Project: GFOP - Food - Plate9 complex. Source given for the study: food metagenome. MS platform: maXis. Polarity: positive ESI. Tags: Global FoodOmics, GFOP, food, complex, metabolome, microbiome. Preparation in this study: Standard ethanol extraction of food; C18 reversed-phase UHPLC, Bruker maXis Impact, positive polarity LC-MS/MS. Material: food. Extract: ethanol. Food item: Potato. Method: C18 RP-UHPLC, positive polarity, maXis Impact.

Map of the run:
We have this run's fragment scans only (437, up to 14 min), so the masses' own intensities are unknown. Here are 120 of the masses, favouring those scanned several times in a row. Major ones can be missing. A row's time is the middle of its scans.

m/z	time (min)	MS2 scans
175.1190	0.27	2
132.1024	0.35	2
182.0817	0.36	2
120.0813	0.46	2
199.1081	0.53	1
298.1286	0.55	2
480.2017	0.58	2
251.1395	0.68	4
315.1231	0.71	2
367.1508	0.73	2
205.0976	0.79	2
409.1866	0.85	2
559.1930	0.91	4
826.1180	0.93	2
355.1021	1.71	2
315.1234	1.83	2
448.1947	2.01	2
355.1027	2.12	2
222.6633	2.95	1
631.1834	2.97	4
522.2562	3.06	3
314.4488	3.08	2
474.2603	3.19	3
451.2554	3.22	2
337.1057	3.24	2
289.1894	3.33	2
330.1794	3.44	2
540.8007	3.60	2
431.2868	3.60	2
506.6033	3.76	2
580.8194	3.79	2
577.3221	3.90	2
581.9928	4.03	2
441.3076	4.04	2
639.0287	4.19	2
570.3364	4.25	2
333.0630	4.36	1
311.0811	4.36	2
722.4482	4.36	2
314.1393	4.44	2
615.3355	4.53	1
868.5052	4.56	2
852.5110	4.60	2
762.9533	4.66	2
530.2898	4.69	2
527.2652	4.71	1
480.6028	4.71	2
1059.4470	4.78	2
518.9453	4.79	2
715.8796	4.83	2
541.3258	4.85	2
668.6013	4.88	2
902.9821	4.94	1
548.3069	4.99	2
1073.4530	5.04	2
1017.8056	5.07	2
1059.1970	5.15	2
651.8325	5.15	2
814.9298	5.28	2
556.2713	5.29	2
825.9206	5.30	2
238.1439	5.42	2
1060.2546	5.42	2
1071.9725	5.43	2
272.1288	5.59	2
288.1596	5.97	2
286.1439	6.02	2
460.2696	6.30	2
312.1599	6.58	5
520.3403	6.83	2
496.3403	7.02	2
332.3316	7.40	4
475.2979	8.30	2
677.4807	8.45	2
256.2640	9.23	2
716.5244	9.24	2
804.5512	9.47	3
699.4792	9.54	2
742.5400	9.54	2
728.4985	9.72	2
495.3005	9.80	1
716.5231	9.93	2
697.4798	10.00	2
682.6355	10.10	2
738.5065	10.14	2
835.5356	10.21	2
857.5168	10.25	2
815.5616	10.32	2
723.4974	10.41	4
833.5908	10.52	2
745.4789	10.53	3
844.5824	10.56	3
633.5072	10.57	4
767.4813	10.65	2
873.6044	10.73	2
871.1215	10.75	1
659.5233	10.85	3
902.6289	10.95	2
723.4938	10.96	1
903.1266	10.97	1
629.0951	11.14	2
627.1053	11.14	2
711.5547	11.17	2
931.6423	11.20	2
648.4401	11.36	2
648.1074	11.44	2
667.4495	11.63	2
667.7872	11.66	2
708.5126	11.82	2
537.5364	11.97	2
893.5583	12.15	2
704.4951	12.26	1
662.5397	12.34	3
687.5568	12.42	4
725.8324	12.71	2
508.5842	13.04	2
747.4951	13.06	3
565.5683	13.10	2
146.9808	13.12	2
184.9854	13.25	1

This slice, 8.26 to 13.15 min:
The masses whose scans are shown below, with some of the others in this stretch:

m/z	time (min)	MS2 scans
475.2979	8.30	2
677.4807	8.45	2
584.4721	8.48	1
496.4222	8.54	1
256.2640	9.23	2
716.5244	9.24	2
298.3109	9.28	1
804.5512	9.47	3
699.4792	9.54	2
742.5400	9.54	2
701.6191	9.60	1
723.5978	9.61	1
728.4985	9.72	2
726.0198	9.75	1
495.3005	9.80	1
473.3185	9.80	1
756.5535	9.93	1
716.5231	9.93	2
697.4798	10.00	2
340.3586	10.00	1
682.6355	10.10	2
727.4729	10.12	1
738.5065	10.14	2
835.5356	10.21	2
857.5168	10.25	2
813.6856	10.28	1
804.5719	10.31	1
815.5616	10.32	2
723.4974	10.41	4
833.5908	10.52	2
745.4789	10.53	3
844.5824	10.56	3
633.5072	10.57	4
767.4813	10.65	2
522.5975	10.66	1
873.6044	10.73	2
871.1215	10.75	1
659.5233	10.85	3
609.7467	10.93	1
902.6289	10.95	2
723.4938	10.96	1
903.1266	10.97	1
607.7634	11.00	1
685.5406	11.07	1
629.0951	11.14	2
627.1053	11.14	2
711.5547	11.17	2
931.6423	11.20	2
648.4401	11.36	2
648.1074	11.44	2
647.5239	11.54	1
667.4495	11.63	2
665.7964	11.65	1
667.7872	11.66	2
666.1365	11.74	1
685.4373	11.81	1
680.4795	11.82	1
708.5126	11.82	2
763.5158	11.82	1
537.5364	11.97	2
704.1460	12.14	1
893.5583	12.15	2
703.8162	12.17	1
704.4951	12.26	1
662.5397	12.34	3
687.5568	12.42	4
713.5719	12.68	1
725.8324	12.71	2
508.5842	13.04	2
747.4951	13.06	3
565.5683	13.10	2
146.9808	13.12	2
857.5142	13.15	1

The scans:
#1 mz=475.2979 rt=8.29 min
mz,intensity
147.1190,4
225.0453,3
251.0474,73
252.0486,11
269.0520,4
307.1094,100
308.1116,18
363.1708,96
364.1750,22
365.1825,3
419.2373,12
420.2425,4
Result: Likely formula C28H43O4P ([M+H]+, ion C28H44O4P+). Estimated probability 0.90. Likely class: Organic phosphoric acids and derivatives.
Annotated peaks:
- 251.0474 C12H12O4P+
- 307.1094 C16H20O4P+
- 419.2373 C24H36O4P+

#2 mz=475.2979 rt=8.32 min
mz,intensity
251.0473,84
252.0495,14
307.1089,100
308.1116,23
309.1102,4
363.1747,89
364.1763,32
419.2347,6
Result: Likely formula C28H43O4P ([M+H]+, ion C28H44O4P+). Estimated probability 0.90. Likely class: Organic phosphoric acids and derivatives.
Annotated peaks:
- 251.0473 C12H12O4P+
- 307.1089 C16H20O4P+
- 363.1747 C20H28O4P+
- 419.2347 C24H36O4P+

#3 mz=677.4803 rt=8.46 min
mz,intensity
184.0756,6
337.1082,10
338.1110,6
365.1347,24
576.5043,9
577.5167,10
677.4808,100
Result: Best ion formula, uncertain: C34H70NaO11+. This ion alone may not settle the call.

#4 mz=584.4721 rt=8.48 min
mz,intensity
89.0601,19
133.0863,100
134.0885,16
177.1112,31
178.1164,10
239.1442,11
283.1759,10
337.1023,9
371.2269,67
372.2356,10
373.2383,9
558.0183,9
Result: Likely formula C30H62O9 ([M+NH4]+, ion C30H66NO9+). A better scan would help confirm this. Estimated probability 0.76.
Annotated peaks:
- 89.0601 C4H9O2+
- 133.0863 C6H13O3+
- 239.1442 C17H19O+
- 283.1759 C12H27O7+
Ranked candidates for C30H62O9 [M+NH4]+:
- CCCCCCCCCCCCCCOCCOCCOCCOCCOCCOCCOCCOCCO (0.31)
- CCCCCCCCCCCCC(C)OCCOCCOCCOCCOCCOCCOCCOCCO (in silico) (0.03)
- not listed (0.66)

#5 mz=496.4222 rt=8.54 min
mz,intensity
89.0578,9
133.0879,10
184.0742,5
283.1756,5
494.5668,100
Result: Best ion formula, uncertain: C26H58NO7+. A better scan would help confirm this. Some main peaks are unassigned, so the spectrum may be mixed.

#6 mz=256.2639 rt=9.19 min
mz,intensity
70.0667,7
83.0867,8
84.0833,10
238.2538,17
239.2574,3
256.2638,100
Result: Likely formula C16H33NO ([M+H]+, ion C16H34NO+). Estimated probability 0.96.
Annotated peaks:
- 83.0867 C6H11+
- 238.2538 C16H32N+
- 256.2638 C16H34NO+ precursor

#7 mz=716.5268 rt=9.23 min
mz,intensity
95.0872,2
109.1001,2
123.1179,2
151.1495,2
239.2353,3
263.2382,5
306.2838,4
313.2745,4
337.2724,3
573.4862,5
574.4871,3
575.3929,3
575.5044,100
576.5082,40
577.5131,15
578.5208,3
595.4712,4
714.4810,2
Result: Fragments are those of a phosphatidylethanolamine. Mass fits PE 34:2, C39H74NO8P, as [M+H]+.
Annotated peaks:
- 263.2382 C18H31O+
- 313.2745 C19H37O3+
- 575.5044 C37H67O4+

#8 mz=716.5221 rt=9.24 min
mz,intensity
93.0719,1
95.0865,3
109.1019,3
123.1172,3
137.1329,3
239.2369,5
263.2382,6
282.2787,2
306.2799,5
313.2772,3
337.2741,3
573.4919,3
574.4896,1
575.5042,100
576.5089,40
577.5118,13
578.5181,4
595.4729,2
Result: PE 34:2, C39H74NO8P, [M+H]+; phosphatidylethanolamine by its class-specific fragments. Only the total of carbons and double bonds is known.
Annotated peaks:
- 239.2369 C16H31O+
- 263.2382 C18H31O+
- 306.2799 C20H36NO+
- 575.5042 C37H67O4+

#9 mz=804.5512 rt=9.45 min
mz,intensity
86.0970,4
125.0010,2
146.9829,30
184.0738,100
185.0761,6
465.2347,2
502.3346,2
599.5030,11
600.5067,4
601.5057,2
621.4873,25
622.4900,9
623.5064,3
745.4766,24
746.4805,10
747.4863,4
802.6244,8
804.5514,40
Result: Ion formula C44H80NNaO8P+; adduct and structure open. Estimated probability 0.98. Likely class: Glycerophospholipids.
Annotated peaks:
- 146.9829 C2H5NaO4P+
- 745.4766 C41H71NaO8P+
- 804.5514 C44H80NNaO8P+ precursor

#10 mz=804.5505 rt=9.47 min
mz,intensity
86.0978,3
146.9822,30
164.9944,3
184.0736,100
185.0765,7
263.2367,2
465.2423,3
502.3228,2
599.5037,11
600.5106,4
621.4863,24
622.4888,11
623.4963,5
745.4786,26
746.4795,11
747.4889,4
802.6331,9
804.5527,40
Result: Ion formula C44H80NNaO8P+; adduct and structure open. Estimated probability 0.98. Likely class: Glycerophospholipids.
Annotated peaks:
- 146.9822 C2H5NaO4P+
- 745.4786 C41H71NaO8P+
- 804.5527 C44H80NNaO8P+ precursor

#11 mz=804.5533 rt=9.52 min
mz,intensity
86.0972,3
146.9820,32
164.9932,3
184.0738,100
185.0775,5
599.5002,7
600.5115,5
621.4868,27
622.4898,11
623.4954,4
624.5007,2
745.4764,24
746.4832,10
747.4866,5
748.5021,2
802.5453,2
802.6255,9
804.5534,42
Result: Ion formula C44H80NNaO8P+; adduct and structure open. Estimated probability 0.98. Likely class: Glycerophospholipids.
Annotated peaks:
- 146.9820 C2H5NaO4P+
- 804.5534 C44H80NNaO8P+ precursor

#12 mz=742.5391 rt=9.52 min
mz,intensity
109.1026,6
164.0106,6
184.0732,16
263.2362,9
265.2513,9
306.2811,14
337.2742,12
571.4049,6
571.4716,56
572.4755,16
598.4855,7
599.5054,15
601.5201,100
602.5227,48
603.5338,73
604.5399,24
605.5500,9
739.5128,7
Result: Ion formula C41H77NO8P+; adduct and structure open. Estimated probability 0.99. Likely class: Glycerophospholipids.
Annotated peaks:
- 164.0106 C4H7NO4P+
- 184.0732 C5H15NO4P+
- 306.2811 C20H36NO+
- 337.2742 C21H37O3+
- 571.4716 C37H63O4+
- 599.5054 C39H67O4+
- 601.5201 C39H69O4+
- 603.5338 C39H71O4+
- 605.5500 C39H73O4+

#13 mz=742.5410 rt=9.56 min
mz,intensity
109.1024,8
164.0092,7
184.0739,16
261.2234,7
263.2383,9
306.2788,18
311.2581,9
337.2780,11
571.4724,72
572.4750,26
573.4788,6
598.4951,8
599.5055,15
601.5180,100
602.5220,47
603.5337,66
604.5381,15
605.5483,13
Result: Ion formula C41H77NO8P+; adduct and structure open. Estimated probability 0.99. Likely class: Glycerophospholipids.
Annotated peaks:
- 109.1024 C8H13+
- 184.0739 C5H15NO4P+
- 261.2234 C18H29O+
- 263.2383 C18H31O+
- 306.2788 C20H36NO+
- 311.2581 C19H35O3+
- 337.2780 C24H35N+•
- 571.4724 C37H63O4+
- 598.4951 C35H69NO4P+
- 599.5055 C39H67O4+
- 601.5180 C39H69O4+
- 603.5337 C39H71O4+

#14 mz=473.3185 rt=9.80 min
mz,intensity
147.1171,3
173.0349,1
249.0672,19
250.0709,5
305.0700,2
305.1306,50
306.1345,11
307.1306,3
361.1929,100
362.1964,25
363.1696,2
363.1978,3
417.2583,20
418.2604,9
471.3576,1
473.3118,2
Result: Likely formula C29H45O3P ([M+H]+, ion C29H46O3P+). Estimated probability 0.94. Likely class: Benzene and substituted derivatives.
Annotated peaks:
- 249.0672 C13H14O3P+
- 305.1306 C17H22O3P+
- 361.1929 C21H30O3P+
- 417.2583 C25H38O3P+
Ranked candidates for C29H45O3P [M+H]+:
- CC(C)(C)c1ccc(OP(C)(=O)Oc2ccc(C(C)(C)C)cc2C(C)(C)C)c(C(C)(C)C)c1 (0.25)
- bis(2,4-ditert-butylphenyl) methyl phosphite, COP(Oc1ccc(C(C)(C)C)cc1C(C)(C)C)Oc1ccc(C(C)(C)C)cc1C(C)(C)C (0.14)
- Cc1cc(C(C)(C)C)c(OP(O)Oc2ccc(C(C)(C)C)cc2C(C)(C)C)c(C(C)(C)C)c1 (0.11)
- not listed (0.50)

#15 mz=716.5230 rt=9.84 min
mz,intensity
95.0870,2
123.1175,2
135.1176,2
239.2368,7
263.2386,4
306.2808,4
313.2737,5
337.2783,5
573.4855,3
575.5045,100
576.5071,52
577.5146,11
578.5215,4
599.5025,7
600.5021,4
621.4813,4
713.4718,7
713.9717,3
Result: Fragments are those of a phosphatidylethanolamine. Mass fits PE 34:2, C39H74NO8P, as [M+H]+.
Annotated peaks:
- 239.2368 C16H31O+
- 313.2737 C19H37O3+
- 575.5045 C37H67O4+

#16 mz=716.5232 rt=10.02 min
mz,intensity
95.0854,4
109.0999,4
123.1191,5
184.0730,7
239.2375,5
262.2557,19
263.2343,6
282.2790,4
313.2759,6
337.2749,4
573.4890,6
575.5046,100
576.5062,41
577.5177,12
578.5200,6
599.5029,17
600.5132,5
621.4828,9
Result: Ion formula C39H75NO8P+; adduct and structure open. Estimated probability 1.00. Likely class: Glycerophospholipids.
Annotated peaks:
- 184.0730 C5H15NO4P+
- 239.2375 C16H31O+
- 313.2759 C19H37O3+
- 573.4890 C37H65O4+
- 575.5046 C37H67O4+
- 600.5132 C35H71NO4P+

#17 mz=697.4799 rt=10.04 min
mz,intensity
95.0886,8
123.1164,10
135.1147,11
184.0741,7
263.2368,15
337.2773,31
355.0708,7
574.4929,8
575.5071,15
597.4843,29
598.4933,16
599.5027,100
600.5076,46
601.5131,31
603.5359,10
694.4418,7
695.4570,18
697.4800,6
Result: Best ion formula, uncertain: C39H70O8P+. A better scan would help confirm this.

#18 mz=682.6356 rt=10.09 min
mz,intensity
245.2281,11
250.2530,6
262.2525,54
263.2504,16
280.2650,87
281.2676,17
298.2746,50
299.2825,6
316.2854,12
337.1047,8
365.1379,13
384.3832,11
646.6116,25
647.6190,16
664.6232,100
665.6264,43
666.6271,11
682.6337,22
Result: Likely formula C42H83NO5 ([M+H]+, ion C42H84NO5+). Estimated probability 0.98. Likely class: Sphingolipids.
Annotated peaks:
- 245.2281 C18H29+
- 250.2530 C17H32N+
- 262.2525 C18H32N+
- 280.2650 C18H34NO+
- 298.2746 C18H36NO2+
- 316.2854 C18H38NO3+
- 384.3832 C24H50NO2+
- 664.6232 C42H82NO4+
- 682.6337 C42H84NO5+ precursor

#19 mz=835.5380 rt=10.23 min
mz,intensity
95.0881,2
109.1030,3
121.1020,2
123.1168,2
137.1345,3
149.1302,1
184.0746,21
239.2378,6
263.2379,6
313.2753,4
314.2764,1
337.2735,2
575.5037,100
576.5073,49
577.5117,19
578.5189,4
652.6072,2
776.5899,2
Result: Tentatively the lipid PI 34:2 (C43H79O13P, [M+H]+). Estimated probability 0.56.
Annotated peaks:
- 239.2378 C16H31O+
- 263.2379 C18H31O+
- 313.2753 C19H37O3+
- 575.5037 C37H67O4+

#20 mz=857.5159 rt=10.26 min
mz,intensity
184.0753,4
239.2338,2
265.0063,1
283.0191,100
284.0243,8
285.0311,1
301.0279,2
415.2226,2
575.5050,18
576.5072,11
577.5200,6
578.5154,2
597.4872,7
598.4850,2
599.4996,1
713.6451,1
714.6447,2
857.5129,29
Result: Comes out with scan 19, and together they fit one molecule, C43H79O13P, as [M+H]+ there and [M+Na]+ here. So this ion is probably C43H79NaO13P+.
Annotated peaks:
- 283.0191 C6H13NaO9P+
- 857.5129 C43H79NaO13P+ precursor

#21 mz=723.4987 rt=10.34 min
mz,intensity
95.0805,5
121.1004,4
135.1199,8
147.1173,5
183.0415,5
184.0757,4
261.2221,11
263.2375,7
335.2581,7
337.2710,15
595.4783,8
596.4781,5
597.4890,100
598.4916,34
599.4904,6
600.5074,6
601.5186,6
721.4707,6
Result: Likely formula C41H71O8P ([M+H]+, ion C41H72O8P+). Estimated probability 0.94.
Annotated peaks:
- 147.1173 C11H15+
- 183.0415 C5H12O5P+
- 261.2221 C18H29O+
- 263.2375 C18H31O+
- 335.2581 C21H35O3+
- 601.5186 C39H69O4+

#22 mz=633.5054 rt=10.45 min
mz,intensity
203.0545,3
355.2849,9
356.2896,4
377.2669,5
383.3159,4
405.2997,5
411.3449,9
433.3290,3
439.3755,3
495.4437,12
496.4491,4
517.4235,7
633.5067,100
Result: Likely formula C37H70O6 ([M+Na]+, ion C37H70NaO6+). Estimated probability 0.97. Likely class: Glycerolipids.
Annotated peaks:
- 355.2849 C21H39O4+
- 377.2669 C21H38NaO4+
- 405.2997 C23H42NaO4+
- 411.3449 C23H48NaO4+
- 433.3290 C25H46NaO4+
- 439.3755 C25H52NaO4+
- 495.4437 C31H59O4+
- 517.4235 C31H58NaO4+
- 633.5067 C37H70NaO6+ precursor

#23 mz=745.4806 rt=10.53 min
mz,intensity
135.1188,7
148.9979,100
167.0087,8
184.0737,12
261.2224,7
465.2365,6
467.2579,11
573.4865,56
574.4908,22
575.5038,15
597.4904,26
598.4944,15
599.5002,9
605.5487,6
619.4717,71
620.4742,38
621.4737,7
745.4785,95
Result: Likely formula C41H71O8P ([M+Na]+, ion C41H71NaO8P+). Estimated probability 0.74.
Annotated peaks:
- 148.9979 C2H7NaO4P+
- 167.0087 C2H9NaO5P+
- 261.2224 C18H29O+
- 467.2579 C25H40O6P+
- 573.4865 C35H66NaO4+
- 597.4904 C39H65O4+
- 598.4944 C37H67NaO4+•
- 745.4785 C41H71NaO8P+ precursor
Ranked candidates for C41H71O8P [M+Na]+:
- CCC=CCC=CCC=CCCCCCCCC(=O)OC(COC(=O)CCCCCCCC=CCC=CCCCCC)COP(=O)(O)OCC (0.47)
- CCC=CCC=CCC=CCCCCCCCCCC(=O)OC(COC(=O)CCCCCCCC=CCC=CCCC)COP(=O)(O)OCC (0.03)
- not listed (0.50)

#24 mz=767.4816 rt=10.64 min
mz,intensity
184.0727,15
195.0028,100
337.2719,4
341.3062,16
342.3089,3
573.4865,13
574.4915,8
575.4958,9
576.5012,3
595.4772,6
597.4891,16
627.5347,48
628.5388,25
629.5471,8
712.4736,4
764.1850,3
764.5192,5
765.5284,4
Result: Likely formula C40H73O10P ([M+Na]+, ion C40H73NaO10P+). Estimated probability 0.85. Likely class: Glycerophospholipids.
Annotated peaks:
- 195.0028 C3H9NaO6P+
- 341.3062 C21H41O3+
- 573.4865 C35H66NaO4+
- 627.5347 C39H72NaO4+

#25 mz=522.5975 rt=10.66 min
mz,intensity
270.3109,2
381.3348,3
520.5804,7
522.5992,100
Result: Ion formula C36H76N+; adduct and structure open. A better scan would help confirm this.

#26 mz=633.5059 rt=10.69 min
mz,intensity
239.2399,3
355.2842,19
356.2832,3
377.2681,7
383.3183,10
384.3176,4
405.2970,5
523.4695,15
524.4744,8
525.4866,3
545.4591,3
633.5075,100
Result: Likely formula C37H70O6 ([M+Na]+, ion C37H70NaO6+). Estimated probability 0.99. Likely class: Glycerolipids.
Annotated peaks:
- 377.2681 C21H38NaO4+
- 383.3183 C23H43O4+
- 405.2970 C23H42NaO4+
- 523.4695 C31H64NaO4+
- 545.4591 C35H61O4+
- 633.5075 C37H70NaO6+ precursor

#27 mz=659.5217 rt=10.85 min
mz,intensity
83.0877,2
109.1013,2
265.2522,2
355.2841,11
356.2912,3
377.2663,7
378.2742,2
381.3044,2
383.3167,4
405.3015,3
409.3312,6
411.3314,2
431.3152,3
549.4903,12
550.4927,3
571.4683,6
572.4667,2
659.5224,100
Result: Best ion formula, uncertain: C39H72NaO6+.
Annotated peaks:
- 109.1013 C8H13+
- 377.2663 C21H38NaO4+
- 383.3167 C23H43O4+
- 405.3015 C25H41O4+
- 431.3152 C25H44NaO4+
- 549.4903 C35H65O4+
- 659.5224 C39H72NaO6+ precursor

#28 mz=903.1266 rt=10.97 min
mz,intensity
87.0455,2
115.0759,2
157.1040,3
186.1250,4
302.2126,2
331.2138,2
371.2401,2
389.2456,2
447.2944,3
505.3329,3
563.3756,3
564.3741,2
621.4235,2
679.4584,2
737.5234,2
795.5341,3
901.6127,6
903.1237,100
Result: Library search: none. Formula: undetermined. By mass alone: 115.0759 C6H11O2+.

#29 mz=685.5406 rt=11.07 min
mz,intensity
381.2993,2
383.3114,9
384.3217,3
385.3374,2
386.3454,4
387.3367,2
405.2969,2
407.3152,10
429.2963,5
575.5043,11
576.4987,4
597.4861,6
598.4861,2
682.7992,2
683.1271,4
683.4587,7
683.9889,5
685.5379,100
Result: Best ion formula, uncertain: C41H74NaO6+. A better scan would help confirm this.

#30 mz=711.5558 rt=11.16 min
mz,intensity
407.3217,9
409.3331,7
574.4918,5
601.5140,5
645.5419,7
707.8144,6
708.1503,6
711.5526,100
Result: Ion formula C43H76NaO6+; adduct and structure open. A better scan would help confirm this.

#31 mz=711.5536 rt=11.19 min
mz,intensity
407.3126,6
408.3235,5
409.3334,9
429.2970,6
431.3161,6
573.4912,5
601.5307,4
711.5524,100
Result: Likely formula C43H76O6 ([M+Na]+, ion C43H76NaO6+). Estimated probability 0.93. Likely class: Glycerolipids.
Annotated peaks:
- 407.3126 C23H44NaO4+
- 409.3334 C25H45O4+
- 429.2970 C25H42NaO4+
- 573.4912 C37H65O4+
- 711.5524 C43H76NaO6+ precursor

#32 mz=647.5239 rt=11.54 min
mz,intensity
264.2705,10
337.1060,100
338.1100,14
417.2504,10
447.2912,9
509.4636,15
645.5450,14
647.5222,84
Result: Best ion formula, uncertain: C38H72NaO6+. A better scan would help confirm this.

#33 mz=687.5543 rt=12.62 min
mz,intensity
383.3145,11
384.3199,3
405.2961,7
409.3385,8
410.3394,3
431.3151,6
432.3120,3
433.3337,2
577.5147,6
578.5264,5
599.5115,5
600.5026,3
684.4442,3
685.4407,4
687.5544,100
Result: Best ion formula, uncertain: C41H76NaO6+. A better scan would help confirm this.

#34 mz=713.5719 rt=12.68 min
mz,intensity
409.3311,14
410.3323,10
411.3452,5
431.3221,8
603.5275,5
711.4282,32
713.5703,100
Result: Best ion formula, uncertain: C43H78NaO6+. A better scan would help confirm this.

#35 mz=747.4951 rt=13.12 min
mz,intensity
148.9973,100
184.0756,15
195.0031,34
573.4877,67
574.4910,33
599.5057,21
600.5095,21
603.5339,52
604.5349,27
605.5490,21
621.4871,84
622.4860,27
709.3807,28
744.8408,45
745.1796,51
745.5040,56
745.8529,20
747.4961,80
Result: Likely formula C41H73O8P ([M+Na]+, ion C41H73NaO8P+). Estimated probability 0.75. Likely class: Glycerophospholipids.
Annotated peaks:
- 148.9973 C2H7NaO4P+
- 195.0031 C3H9NaO6P+
- 747.4961 C41H73NaO8P+ precursor
Ranked candidates for C41H73O8P [M+Na]+:
- CCCCCC=CCC=CCC=CCC=CCCCC(=O)OC(COC(=O)CCCCCCCCCCCCCCC)COP(=O)(O)OCC (0.23)
- CCC=CCC=CCC=CCC=CCCC(=O)OC(COC(=O)CCCCCCCCCCCCCCCCCCC)COP(=O)(O)OCC (0.10)
- CCCCC=CCCCCCCCC(=O)OCC(COP(=O)(O)OCC)OC(=O)CCCCCCCCC=CCC=CCC=CCCCCC (0.04)
- CCCCC=CCC=CCCCCCCCC(=O)OCC(COP(=O)(O)OCC)OC(=O)CCCCCCCC=CCC=CCCCCCC (0.04)
- CCCCCC=CCC=CCCCCCCCC(=O)OCC(COP(=O)(O)OCC)OC(=O)CCCCCCCC=CCC=CCCCCC (0.04)
- not listed (0.55)

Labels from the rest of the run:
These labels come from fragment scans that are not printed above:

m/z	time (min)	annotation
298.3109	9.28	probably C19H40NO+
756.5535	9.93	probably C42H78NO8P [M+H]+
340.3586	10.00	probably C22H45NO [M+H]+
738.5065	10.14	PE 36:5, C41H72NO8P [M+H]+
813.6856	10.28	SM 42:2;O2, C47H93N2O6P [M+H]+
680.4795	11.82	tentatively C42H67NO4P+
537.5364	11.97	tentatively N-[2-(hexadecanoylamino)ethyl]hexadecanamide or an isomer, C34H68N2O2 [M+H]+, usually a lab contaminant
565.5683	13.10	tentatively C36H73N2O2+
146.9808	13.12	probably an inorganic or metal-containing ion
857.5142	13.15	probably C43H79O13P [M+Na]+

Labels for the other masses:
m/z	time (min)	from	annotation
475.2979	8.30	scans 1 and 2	probably C28H43O4P [M+H]+
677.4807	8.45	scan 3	tentatively C34H70NaO11+
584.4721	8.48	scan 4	probably C30H62O9 [M+NH4]+
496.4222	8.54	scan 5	tentatively C26H58NO7+ (the spectrum may be mixed)
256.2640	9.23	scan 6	probably C16H33NO [M+H]+
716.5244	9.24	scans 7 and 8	PE 34:2, C39H74NO8P [M+H]+
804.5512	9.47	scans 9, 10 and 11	C44H80NNaO8P+
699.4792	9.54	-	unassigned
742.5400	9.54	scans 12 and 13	C41H77NO8P+
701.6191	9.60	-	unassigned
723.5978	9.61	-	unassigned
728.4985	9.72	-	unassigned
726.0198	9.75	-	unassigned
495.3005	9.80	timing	probably [M+Na]+ of the molecule that gives 473.3185 (C29H45O3P)
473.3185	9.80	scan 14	probably C29H45O3P [M+H]+
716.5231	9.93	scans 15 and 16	PE 34:2, C39H74NO8P [M+H]+
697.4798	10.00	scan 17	tentatively C39H70O8P+
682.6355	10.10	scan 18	probably C42H83NO5 [M+H]+
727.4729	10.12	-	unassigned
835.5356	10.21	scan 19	tentatively PI 34:2, C43H79O13P [M+H]+
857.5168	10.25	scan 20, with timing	probably [M+Na]+ of the molecule that gives 835.5356 (tentatively PI 34:2)
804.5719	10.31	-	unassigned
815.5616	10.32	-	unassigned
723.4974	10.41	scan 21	probably C41H71O8P [M+H]+
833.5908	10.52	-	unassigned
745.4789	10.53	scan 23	probably C41H71O8P [M+Na]+
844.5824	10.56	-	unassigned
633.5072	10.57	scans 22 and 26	probably C37H70O6 [M+Na]+
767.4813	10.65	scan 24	probably C40H73O10P [M+Na]+
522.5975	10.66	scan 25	probably C36H76N+
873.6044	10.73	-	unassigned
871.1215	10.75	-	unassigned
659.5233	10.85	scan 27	tentatively C39H72NaO6+
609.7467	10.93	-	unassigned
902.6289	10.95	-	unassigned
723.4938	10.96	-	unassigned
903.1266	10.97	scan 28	unassigned
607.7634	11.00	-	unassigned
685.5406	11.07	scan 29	tentatively C41H74NaO6+
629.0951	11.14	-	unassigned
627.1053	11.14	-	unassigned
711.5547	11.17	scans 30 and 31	probably C43H76O6 [M+Na]+
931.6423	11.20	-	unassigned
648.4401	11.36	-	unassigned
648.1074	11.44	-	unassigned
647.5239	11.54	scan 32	tentatively C38H72NaO6+
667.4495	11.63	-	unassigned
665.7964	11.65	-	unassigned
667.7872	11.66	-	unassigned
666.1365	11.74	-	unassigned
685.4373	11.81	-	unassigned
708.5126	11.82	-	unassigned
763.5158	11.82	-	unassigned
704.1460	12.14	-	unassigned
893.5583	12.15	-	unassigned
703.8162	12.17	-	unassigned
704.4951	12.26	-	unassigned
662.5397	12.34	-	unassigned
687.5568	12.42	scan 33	tentatively C41H76NaO6+
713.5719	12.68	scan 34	tentatively C43H78NaO6+
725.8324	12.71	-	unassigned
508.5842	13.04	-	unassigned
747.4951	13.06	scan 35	probably C41H73O8P [M+Na]+

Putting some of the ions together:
- At 9.80 min, 2 masses probably come from one molecule, C29H45O3P: 473.3185 [M+H]+ and 495.3005 [M+Na]+.
- At 10.21 min, 2 masses probably come from one molecule, tentatively PI 34:2 (C43H79O13P): 835.5356 [M+H]+ and 857.5168 [M+Na]+.